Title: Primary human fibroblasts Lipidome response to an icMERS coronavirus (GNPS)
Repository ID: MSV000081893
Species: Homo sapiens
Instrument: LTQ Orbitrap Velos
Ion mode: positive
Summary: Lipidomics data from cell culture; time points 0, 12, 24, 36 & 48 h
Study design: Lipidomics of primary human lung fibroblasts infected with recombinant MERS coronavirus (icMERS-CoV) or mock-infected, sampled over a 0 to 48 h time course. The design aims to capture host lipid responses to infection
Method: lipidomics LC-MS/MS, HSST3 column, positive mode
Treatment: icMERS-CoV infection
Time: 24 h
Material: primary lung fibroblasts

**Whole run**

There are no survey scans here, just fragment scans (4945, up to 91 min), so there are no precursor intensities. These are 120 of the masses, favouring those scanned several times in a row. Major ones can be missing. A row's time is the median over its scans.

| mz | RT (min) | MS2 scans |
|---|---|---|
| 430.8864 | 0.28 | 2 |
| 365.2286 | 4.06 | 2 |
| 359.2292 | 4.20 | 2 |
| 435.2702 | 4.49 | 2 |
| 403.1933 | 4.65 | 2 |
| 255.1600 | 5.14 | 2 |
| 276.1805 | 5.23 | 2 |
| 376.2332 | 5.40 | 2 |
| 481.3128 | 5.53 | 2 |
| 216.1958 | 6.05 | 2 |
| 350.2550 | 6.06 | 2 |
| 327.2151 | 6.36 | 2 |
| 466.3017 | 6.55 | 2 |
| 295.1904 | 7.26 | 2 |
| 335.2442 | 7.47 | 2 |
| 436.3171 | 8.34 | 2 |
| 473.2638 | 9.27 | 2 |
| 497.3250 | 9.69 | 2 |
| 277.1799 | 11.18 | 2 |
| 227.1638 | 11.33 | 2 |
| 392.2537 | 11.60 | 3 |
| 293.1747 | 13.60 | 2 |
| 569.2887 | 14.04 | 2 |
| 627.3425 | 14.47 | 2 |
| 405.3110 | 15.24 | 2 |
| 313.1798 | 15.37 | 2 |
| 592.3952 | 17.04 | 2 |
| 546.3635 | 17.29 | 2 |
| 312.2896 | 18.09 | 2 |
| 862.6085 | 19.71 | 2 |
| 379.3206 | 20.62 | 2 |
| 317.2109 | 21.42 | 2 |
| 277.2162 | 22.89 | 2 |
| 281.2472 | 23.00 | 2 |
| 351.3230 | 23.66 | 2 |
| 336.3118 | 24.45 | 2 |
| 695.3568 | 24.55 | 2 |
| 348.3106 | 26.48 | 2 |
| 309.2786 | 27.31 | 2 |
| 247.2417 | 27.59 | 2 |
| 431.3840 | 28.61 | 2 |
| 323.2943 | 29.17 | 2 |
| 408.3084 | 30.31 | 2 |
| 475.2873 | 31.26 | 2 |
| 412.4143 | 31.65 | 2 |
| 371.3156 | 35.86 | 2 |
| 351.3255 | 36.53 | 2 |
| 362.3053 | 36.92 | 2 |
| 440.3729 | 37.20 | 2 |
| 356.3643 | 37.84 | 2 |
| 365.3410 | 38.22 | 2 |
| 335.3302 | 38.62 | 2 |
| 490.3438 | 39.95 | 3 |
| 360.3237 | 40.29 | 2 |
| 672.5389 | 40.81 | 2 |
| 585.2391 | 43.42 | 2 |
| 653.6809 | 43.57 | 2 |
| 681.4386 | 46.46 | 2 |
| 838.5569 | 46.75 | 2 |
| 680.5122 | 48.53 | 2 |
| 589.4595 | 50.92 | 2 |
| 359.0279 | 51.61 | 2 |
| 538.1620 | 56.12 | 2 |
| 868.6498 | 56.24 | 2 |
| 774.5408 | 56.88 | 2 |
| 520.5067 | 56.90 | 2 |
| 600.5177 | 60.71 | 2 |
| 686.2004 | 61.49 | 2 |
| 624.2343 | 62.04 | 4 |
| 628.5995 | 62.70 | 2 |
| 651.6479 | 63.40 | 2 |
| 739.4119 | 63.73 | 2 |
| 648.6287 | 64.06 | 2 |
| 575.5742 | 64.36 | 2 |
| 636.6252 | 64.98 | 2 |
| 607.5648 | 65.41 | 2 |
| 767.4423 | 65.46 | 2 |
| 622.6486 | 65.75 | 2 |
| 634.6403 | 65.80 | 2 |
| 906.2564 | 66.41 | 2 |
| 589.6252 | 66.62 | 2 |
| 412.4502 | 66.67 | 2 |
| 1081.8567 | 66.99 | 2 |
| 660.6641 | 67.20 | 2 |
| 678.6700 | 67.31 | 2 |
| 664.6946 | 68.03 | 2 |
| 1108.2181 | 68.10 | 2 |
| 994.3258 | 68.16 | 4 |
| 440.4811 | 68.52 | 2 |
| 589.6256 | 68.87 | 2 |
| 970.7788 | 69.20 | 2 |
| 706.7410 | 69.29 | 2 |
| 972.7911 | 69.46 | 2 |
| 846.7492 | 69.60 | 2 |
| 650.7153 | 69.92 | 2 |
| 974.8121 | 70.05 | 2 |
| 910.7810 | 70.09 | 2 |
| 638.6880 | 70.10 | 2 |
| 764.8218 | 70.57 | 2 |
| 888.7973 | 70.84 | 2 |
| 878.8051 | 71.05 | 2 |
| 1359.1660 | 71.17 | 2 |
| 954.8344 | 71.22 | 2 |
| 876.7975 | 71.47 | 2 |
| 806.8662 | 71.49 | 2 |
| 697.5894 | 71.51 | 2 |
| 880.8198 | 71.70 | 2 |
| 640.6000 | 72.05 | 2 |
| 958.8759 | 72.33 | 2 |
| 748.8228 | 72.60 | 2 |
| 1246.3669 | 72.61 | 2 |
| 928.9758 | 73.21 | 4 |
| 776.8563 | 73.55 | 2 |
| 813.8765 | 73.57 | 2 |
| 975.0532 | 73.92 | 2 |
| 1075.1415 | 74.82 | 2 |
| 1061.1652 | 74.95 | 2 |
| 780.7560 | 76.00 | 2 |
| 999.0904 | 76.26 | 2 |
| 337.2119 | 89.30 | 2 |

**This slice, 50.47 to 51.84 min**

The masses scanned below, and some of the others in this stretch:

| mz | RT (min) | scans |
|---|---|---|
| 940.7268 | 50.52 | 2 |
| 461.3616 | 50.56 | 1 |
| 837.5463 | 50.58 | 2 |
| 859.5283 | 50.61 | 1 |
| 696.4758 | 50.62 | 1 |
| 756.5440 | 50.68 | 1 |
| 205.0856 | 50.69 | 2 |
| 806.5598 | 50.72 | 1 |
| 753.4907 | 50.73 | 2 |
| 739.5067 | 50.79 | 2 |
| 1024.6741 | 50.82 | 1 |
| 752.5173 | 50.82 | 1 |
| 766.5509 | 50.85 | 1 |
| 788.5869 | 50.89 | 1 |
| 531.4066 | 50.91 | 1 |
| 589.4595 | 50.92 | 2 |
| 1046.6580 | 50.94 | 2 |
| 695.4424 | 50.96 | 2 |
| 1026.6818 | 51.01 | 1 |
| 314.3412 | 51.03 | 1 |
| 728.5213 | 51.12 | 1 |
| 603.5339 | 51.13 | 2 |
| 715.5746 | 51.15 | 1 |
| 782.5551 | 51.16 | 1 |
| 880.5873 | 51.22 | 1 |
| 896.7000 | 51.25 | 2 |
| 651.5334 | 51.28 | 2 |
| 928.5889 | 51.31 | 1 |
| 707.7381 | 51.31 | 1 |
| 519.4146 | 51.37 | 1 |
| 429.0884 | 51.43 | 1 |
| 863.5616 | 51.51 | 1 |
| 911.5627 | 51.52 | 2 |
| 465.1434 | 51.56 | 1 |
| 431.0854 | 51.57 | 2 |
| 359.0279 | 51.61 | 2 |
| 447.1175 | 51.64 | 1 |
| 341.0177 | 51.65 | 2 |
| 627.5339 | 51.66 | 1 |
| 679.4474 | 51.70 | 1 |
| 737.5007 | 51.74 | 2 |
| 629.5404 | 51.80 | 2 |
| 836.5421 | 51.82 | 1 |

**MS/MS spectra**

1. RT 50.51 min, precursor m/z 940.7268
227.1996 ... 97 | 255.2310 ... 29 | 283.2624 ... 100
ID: [M+NH4]+ of C50H98O14; a weak lead is CCCCCCCCCCCCCCCC(=O)OCCOCCOCCOCCOCCOCCOCCOCCOCCOCCOCCOC(=O)CCCCCCCCCCC or something close to it. Likely class: Glycerolipids.
Peaks: 283.2624: C18H35O2+; 255.2310: C16H31O2+; 227.1996: C14H27O2+
Ranked candidates for C50H98O14 [M+NH4]+: CCCCCCCCCCCCCCCC(=O)OCCOCCOCCOCCOCCOCCOCCOCCOCCOCCOCCOC(=O)CCCCCCCCCCC, p=0.37; not listed, p=0.63

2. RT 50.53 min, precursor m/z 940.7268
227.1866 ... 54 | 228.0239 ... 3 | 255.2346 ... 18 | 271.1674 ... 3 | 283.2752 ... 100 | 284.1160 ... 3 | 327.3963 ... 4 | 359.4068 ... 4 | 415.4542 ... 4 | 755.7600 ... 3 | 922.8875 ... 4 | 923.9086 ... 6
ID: Ion formula C50H102NO14+; adduct and structure open. This scan alone may not settle the call. Much of the strong signal is not assigned to this ion.

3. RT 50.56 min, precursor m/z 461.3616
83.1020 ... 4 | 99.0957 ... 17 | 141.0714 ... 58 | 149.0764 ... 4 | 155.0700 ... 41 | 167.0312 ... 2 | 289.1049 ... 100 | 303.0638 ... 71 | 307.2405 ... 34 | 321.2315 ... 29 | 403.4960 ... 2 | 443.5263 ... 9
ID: Tentative composition C29H49O4+. This scan alone may not settle the call. Much of the strong signal is not assigned to this ion.

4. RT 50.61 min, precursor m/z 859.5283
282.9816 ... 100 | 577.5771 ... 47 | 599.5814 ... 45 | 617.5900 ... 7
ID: Ion C43H81NaO13P+, likely [M+Na]+ of C43H81O13P; structure open. This scan alone may not settle the call.
Peaks: 617.5900: C41H77O3+; 282.9816: C5H9NaO10P+

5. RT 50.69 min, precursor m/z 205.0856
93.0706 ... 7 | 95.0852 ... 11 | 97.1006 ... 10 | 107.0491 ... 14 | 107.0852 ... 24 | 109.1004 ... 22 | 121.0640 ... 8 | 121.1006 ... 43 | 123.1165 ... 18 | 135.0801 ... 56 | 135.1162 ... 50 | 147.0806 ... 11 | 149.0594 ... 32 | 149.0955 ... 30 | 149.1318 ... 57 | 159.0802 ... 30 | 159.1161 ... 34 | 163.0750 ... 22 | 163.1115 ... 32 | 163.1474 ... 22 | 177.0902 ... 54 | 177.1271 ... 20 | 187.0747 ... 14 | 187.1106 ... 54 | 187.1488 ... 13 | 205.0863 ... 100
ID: Tentative composition C12H13O3+.
Peaks: 205.0863: precursor; 187.0747: C12H11O2+; 177.0902: C11H13O2+; 163.0750: C10H11O2+; 159.0802: C11H11O+; 149.0955: C10H13O+; 149.0594: C9H9O2+; 147.0806: C10H11O+; 135.0801: C9H11O+; 121.1006: C9H13+; 121.0640: C8H9O+; 107.0852: C8H11+; 107.0491: C7H7O+; 93.0706: C7H9+
Ranked candidates for C12H14O4 [M+H-H2O]+: 4-(4-ethoxyphenyl)-4-oxobutanoic acid, CCOc1ccc(C(=O)CCC(=O)O)cc1, p=0.17; not listed, p=0.83

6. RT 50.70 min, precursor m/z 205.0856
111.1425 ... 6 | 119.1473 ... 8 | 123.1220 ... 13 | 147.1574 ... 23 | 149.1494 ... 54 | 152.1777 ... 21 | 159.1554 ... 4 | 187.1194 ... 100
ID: Tentative composition C12H13O3+. This scan alone may not settle the call. Much of the strong signal is not assigned to this ion.

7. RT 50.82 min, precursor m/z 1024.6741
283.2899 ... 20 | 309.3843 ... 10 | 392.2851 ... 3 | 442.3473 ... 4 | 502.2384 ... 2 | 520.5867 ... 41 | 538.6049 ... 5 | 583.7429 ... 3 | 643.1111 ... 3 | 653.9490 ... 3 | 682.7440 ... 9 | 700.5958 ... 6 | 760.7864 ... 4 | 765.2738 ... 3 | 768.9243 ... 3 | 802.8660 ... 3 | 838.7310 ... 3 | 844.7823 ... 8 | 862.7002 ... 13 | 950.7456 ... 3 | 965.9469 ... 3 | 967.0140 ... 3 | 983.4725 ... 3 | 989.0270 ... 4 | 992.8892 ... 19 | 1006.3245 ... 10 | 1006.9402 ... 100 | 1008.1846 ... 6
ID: Tentative composition C52H98NO18+. Another ion of the same compound would help confirm this. Much of the strong signal is not assigned to this ion.

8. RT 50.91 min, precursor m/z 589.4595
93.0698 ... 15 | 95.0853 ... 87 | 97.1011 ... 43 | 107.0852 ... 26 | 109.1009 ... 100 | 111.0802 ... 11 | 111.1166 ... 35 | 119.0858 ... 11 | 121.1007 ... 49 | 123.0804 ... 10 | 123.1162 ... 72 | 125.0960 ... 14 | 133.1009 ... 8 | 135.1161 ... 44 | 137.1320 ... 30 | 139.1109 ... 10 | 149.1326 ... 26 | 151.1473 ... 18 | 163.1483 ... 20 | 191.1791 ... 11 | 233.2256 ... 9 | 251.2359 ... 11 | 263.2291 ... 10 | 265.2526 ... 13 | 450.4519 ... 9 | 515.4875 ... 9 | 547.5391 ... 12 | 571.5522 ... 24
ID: Fragments with one fitting formula: 163.1483 C12H19+, 149.1326 C11H17+, 137.1320 C10H17+, 133.1009 C10H13+, 121.1007 C9H13+, 119.0858 C9H11+, 111.1166 C8H15+, 109.1009 C8H13+, 107.0852 C8H11+, 97.1011 C7H13+, 95.0853 C7H11+, 93.0698 C7H9+. Tentative formulas, best first: C40H61O3+ 0.25. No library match.

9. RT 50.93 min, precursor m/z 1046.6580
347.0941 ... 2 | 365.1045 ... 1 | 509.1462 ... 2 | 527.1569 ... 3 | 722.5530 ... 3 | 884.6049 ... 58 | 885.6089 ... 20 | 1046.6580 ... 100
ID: [M+Na]+ of C52H97NO18; a weak lead is iGb3Cer d18:1/16:0, CCCCCCCCCCCCCC=CC(O)C(COC1OC(CO)C(OC2OC(CO)C(O)C(OC3OC(CO)C(O)C(O)C3O)C2O)C(O)C1O)NC(=O)CCCCCCCCCCCCCCC or something close to it. Likely class: Sphingolipids.
Peaks: 1046.6580: precursor; 884.6049: C46H87NNaO13+; 722.5530: C40H77NNaO8+
Ranked candidates for C52H97NO18 [M+Na]+: iGb3Cer d18:1/16:0, CCCCCCCCCCCCCC=CC(O)C(COC1OC(CO)C(OC2OC(CO)C(O)C(OC3OC(CO)C(O)C(O)C3O)C2O)C(O)C1O)NC(=O)CCCCCCCCCCCCCCC, p=0.07; CCCCCCCCCCCCCC=CC(O)C(COC1OC(CO)C(OC2OC(CO)C(OC3OC(CO)C(O)C(O)C3O)C(O)C2O)C(O)C1O)NC(=O)CCCCCCCCCCCCCCC, p=0.07; CCCCCCCCCCCCC=CC(O)C(COC1OC(CO)C(OC2OC(CO)C(OC3OC(CO)C(O)C(O)C3O)C(O)C2O)C(O)C1O)NC(=O)CCCCCCCCCCCCCCCC, p=0.04; CCCCCCCCCCCCCCC=CC(O)C(COC1OC(CO)C(OC2OC(CO)C(OC3OC(CO)C(O)C(O)C3O)C(O)C2O)C(O)C1O)NC(=O)CCCCCCCCCCCCCC, p=0.03; not listed, p=0.79

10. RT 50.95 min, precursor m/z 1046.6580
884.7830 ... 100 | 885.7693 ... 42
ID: Ion formula C52H97NNaO18+; adduct and structure open. This scan alone may not settle the call.

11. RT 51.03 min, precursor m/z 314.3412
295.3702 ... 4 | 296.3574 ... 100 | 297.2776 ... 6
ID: Tentative composition C20H44NO+. This scan alone may not settle the call.

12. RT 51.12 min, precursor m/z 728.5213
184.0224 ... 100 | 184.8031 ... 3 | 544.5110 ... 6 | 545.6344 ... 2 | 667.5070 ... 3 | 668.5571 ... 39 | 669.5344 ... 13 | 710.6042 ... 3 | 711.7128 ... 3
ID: Tentatively the lipid PC 32:3 (C40H74NO8P, [M+H]+). This scan alone may not settle the call.
Peaks: 184.0224: C7H6NO5+

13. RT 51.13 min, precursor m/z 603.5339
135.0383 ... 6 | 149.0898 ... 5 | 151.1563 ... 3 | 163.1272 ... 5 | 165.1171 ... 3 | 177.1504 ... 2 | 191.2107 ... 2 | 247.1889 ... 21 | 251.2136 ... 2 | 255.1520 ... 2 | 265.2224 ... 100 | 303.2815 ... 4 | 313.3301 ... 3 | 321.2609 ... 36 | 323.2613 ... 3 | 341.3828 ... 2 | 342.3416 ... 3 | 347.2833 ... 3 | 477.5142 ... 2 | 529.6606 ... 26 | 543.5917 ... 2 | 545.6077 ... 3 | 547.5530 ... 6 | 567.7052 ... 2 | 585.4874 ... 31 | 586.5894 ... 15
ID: Tentative composition C39H71O4+.

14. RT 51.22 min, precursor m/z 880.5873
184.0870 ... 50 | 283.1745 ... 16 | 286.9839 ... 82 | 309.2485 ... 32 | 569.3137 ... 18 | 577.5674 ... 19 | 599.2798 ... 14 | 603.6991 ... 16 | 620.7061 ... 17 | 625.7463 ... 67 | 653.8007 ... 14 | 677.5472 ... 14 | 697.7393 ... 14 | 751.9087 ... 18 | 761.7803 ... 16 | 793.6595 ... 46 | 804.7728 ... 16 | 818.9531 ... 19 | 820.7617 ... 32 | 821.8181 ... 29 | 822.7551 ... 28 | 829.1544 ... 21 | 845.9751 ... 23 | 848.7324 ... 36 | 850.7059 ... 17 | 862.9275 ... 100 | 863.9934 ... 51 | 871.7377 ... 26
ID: Tentative composition C45H87NO13P+. Much of the strong signal is not assigned to this ion.

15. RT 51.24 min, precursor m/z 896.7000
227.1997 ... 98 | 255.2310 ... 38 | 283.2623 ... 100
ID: [M+NH4]+ of C48H94O13; a weak lead is CCCCCCCCCCCCCCCC(=O)OCCOCCOCCOCCOCCOCCOCCOCCOCCOCCOC(=O)CCCCCCCCCCC or something close to it. Likely class: Glycerolipids.
Peaks: 283.2623: C18H35O2+; 255.2310: C16H31O2+; 227.1997: C14H27O2+

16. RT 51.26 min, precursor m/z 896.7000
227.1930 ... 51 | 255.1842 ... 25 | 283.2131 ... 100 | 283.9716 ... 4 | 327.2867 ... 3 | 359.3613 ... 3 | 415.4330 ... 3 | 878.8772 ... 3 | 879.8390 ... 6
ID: Tentative composition C48H98NO13+. This scan alone may not settle the call.

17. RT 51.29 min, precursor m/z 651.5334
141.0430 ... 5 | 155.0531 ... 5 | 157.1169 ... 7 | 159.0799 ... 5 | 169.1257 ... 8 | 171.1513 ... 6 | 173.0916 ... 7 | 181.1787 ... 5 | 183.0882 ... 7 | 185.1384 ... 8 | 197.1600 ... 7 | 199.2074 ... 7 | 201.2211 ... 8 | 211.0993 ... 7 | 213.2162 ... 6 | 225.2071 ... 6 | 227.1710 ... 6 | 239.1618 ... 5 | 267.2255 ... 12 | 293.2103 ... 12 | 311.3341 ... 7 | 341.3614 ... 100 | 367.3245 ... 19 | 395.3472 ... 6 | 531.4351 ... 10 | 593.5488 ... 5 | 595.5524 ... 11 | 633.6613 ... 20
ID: Ion formula C43H71O4+; adduct and structure open. This scan alone may not settle the call. Much of the strong signal is not assigned to this ion.

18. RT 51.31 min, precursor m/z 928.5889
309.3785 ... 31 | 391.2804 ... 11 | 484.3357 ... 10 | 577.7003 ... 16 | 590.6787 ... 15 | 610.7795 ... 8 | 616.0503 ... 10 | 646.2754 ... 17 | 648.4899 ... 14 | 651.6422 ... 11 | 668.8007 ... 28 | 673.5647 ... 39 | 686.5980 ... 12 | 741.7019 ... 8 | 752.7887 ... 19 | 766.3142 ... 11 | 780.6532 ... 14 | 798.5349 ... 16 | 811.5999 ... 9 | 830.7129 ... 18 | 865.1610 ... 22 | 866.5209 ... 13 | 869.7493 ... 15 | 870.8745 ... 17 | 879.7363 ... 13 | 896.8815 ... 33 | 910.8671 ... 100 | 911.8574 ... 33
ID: Tentative composition C49H87NO13P+. Much of the strong signal is not assigned to this ion.

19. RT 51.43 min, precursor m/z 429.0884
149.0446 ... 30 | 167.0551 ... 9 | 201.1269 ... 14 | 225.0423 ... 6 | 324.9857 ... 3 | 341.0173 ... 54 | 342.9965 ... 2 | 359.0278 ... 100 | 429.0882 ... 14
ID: Reads as siloxane background ion.

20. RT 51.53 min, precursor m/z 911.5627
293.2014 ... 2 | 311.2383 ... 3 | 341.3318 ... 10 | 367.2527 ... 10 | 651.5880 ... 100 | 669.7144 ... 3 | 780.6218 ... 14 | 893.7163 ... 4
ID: Ion C49H84O13P+, likely [M+H]+ of C49H83O13P; structure open. Likely class: Glycerophospholipids. This scan alone may not settle the call.

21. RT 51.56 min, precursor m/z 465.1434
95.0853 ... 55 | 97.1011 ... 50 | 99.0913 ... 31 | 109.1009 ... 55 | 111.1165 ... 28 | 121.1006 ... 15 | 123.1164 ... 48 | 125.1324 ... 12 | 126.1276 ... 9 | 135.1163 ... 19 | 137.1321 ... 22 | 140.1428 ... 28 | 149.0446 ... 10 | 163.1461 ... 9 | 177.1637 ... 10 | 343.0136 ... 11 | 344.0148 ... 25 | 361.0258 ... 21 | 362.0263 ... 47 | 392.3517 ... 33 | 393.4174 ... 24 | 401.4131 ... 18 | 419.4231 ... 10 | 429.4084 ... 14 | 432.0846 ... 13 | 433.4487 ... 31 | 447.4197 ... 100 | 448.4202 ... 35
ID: Fragments with one fitting formula: 140.1428 C9H18N+, 137.1321 C10H17+, 135.1163 C10H15+, 126.1276 C8H16N+, 125.1324 C9H17+, 123.1164 C9H15+, 111.1165 C8H15+, 109.1009 C8H13+, 99.0913 C5H11N2+, 97.1011 C7H13+, 95.0853 C7H11+. No confident formula. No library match.

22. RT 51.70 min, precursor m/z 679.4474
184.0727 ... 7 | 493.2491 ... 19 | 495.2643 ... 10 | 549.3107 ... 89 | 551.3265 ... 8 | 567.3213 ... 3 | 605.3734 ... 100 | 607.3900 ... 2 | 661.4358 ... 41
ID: Neutral losses: H2O to 661.4358. Tentative formulas, best first: C44H59N2O4+ 0.12. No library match.

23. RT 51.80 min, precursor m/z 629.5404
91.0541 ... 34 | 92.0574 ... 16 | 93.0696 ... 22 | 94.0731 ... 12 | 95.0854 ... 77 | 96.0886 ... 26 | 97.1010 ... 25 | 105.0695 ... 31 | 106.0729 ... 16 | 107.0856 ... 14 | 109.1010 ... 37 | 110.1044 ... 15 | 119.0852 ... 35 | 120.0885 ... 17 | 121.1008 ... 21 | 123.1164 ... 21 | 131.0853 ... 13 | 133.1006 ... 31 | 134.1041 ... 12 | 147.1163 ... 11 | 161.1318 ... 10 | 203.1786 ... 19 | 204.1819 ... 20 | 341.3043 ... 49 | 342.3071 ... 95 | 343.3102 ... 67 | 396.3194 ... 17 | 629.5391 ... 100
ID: Fragments with one fitting formula: 147.1163 C11H15+, 131.0853 C10H11+, 123.1164 C9H15+, 121.1008 C9H13+, 119.0852 C9H11+, 109.1010 C8H13+, 107.0856 C8H11+, 105.0695 C8H9+, 97.1010 C7H13+, 95.0854 C7H11+, 93.0696 C7H9+, 91.0541 C7H7+. No confident formula. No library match.

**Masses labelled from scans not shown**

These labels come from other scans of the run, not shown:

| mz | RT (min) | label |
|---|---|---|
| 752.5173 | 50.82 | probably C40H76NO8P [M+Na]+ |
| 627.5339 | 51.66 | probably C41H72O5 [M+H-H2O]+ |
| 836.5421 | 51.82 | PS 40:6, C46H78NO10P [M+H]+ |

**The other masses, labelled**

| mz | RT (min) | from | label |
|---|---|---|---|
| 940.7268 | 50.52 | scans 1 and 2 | tentatively CCCCCCCCCCCCCCCC(=O)OCCOCCOCCOCCOCCOCCOCCOCCOCCOCCOCCOC(=O)CCCCCCCCCCC or an isomer, C50H98O14 [M+NH4]+, usually a lab contaminant |
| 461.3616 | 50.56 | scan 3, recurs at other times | tentatively C29H49O4+ (the spectrum may be mixed) (perhaps background, or a peak's tail) |
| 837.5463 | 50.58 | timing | probably [M+H]+ of the molecule that gives 859.5283 (C43H81O13P) |
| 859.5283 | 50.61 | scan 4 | probably C43H81O13P [M+Na]+ |
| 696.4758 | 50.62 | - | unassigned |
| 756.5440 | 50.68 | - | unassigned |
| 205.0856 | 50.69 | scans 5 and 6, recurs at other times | tentatively C12H13O3+ (perhaps background, or a peak's tail) |
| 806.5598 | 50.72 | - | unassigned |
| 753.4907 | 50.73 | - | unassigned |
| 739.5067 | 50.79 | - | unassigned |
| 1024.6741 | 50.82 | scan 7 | tentatively C52H98NO18+ (the spectrum may be mixed) |
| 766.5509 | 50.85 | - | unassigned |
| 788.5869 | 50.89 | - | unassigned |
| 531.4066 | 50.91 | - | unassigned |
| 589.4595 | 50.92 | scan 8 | unassigned |
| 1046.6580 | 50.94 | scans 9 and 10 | tentatively iGb3Cer d18:1/16:0 or an isomer, C52H97NO18 [M+Na]+ |
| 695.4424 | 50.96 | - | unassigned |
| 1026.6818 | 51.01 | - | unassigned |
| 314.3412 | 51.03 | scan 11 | tentatively C20H44NO+ |
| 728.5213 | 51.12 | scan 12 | tentatively PC 32:3, C40H74NO8P [M+H]+ |
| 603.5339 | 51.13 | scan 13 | tentatively C39H71O4+ |
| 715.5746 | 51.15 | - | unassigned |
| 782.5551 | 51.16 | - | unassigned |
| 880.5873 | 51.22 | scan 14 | tentatively C45H87NO13P+ (the spectrum may be mixed) |
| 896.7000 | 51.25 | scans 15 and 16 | tentatively CCCCCCCCCCCCCCCC(=O)OCCOCCOCCOCCOCCOCCOCCOCCOCCOCCOC(=O)CCCCCCCCCCC or an isomer, C48H94O13 [M+NH4]+, usually a lab contaminant |
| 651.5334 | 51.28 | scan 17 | probably C43H71O4+ (the spectrum may be mixed) |
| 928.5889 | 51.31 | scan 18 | tentatively C49H87NO13P+ (the spectrum may be mixed) |
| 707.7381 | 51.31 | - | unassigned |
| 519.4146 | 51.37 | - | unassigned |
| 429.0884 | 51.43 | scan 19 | probably a siloxane background ion |
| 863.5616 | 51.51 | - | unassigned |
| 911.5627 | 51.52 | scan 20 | probably C49H83O13P [M+H]+ |
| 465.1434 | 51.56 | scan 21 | unassigned |
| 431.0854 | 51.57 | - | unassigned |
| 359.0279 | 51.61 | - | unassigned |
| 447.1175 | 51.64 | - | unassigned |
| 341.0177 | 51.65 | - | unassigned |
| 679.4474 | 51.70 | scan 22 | unassigned |
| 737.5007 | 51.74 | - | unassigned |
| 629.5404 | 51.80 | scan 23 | unassigned |

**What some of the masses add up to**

- At 50.61 min, 2 masses probably come from one molecule, C43H81O13P: 859.5283 [M+Na]+ and 837.5463 [M+H]+.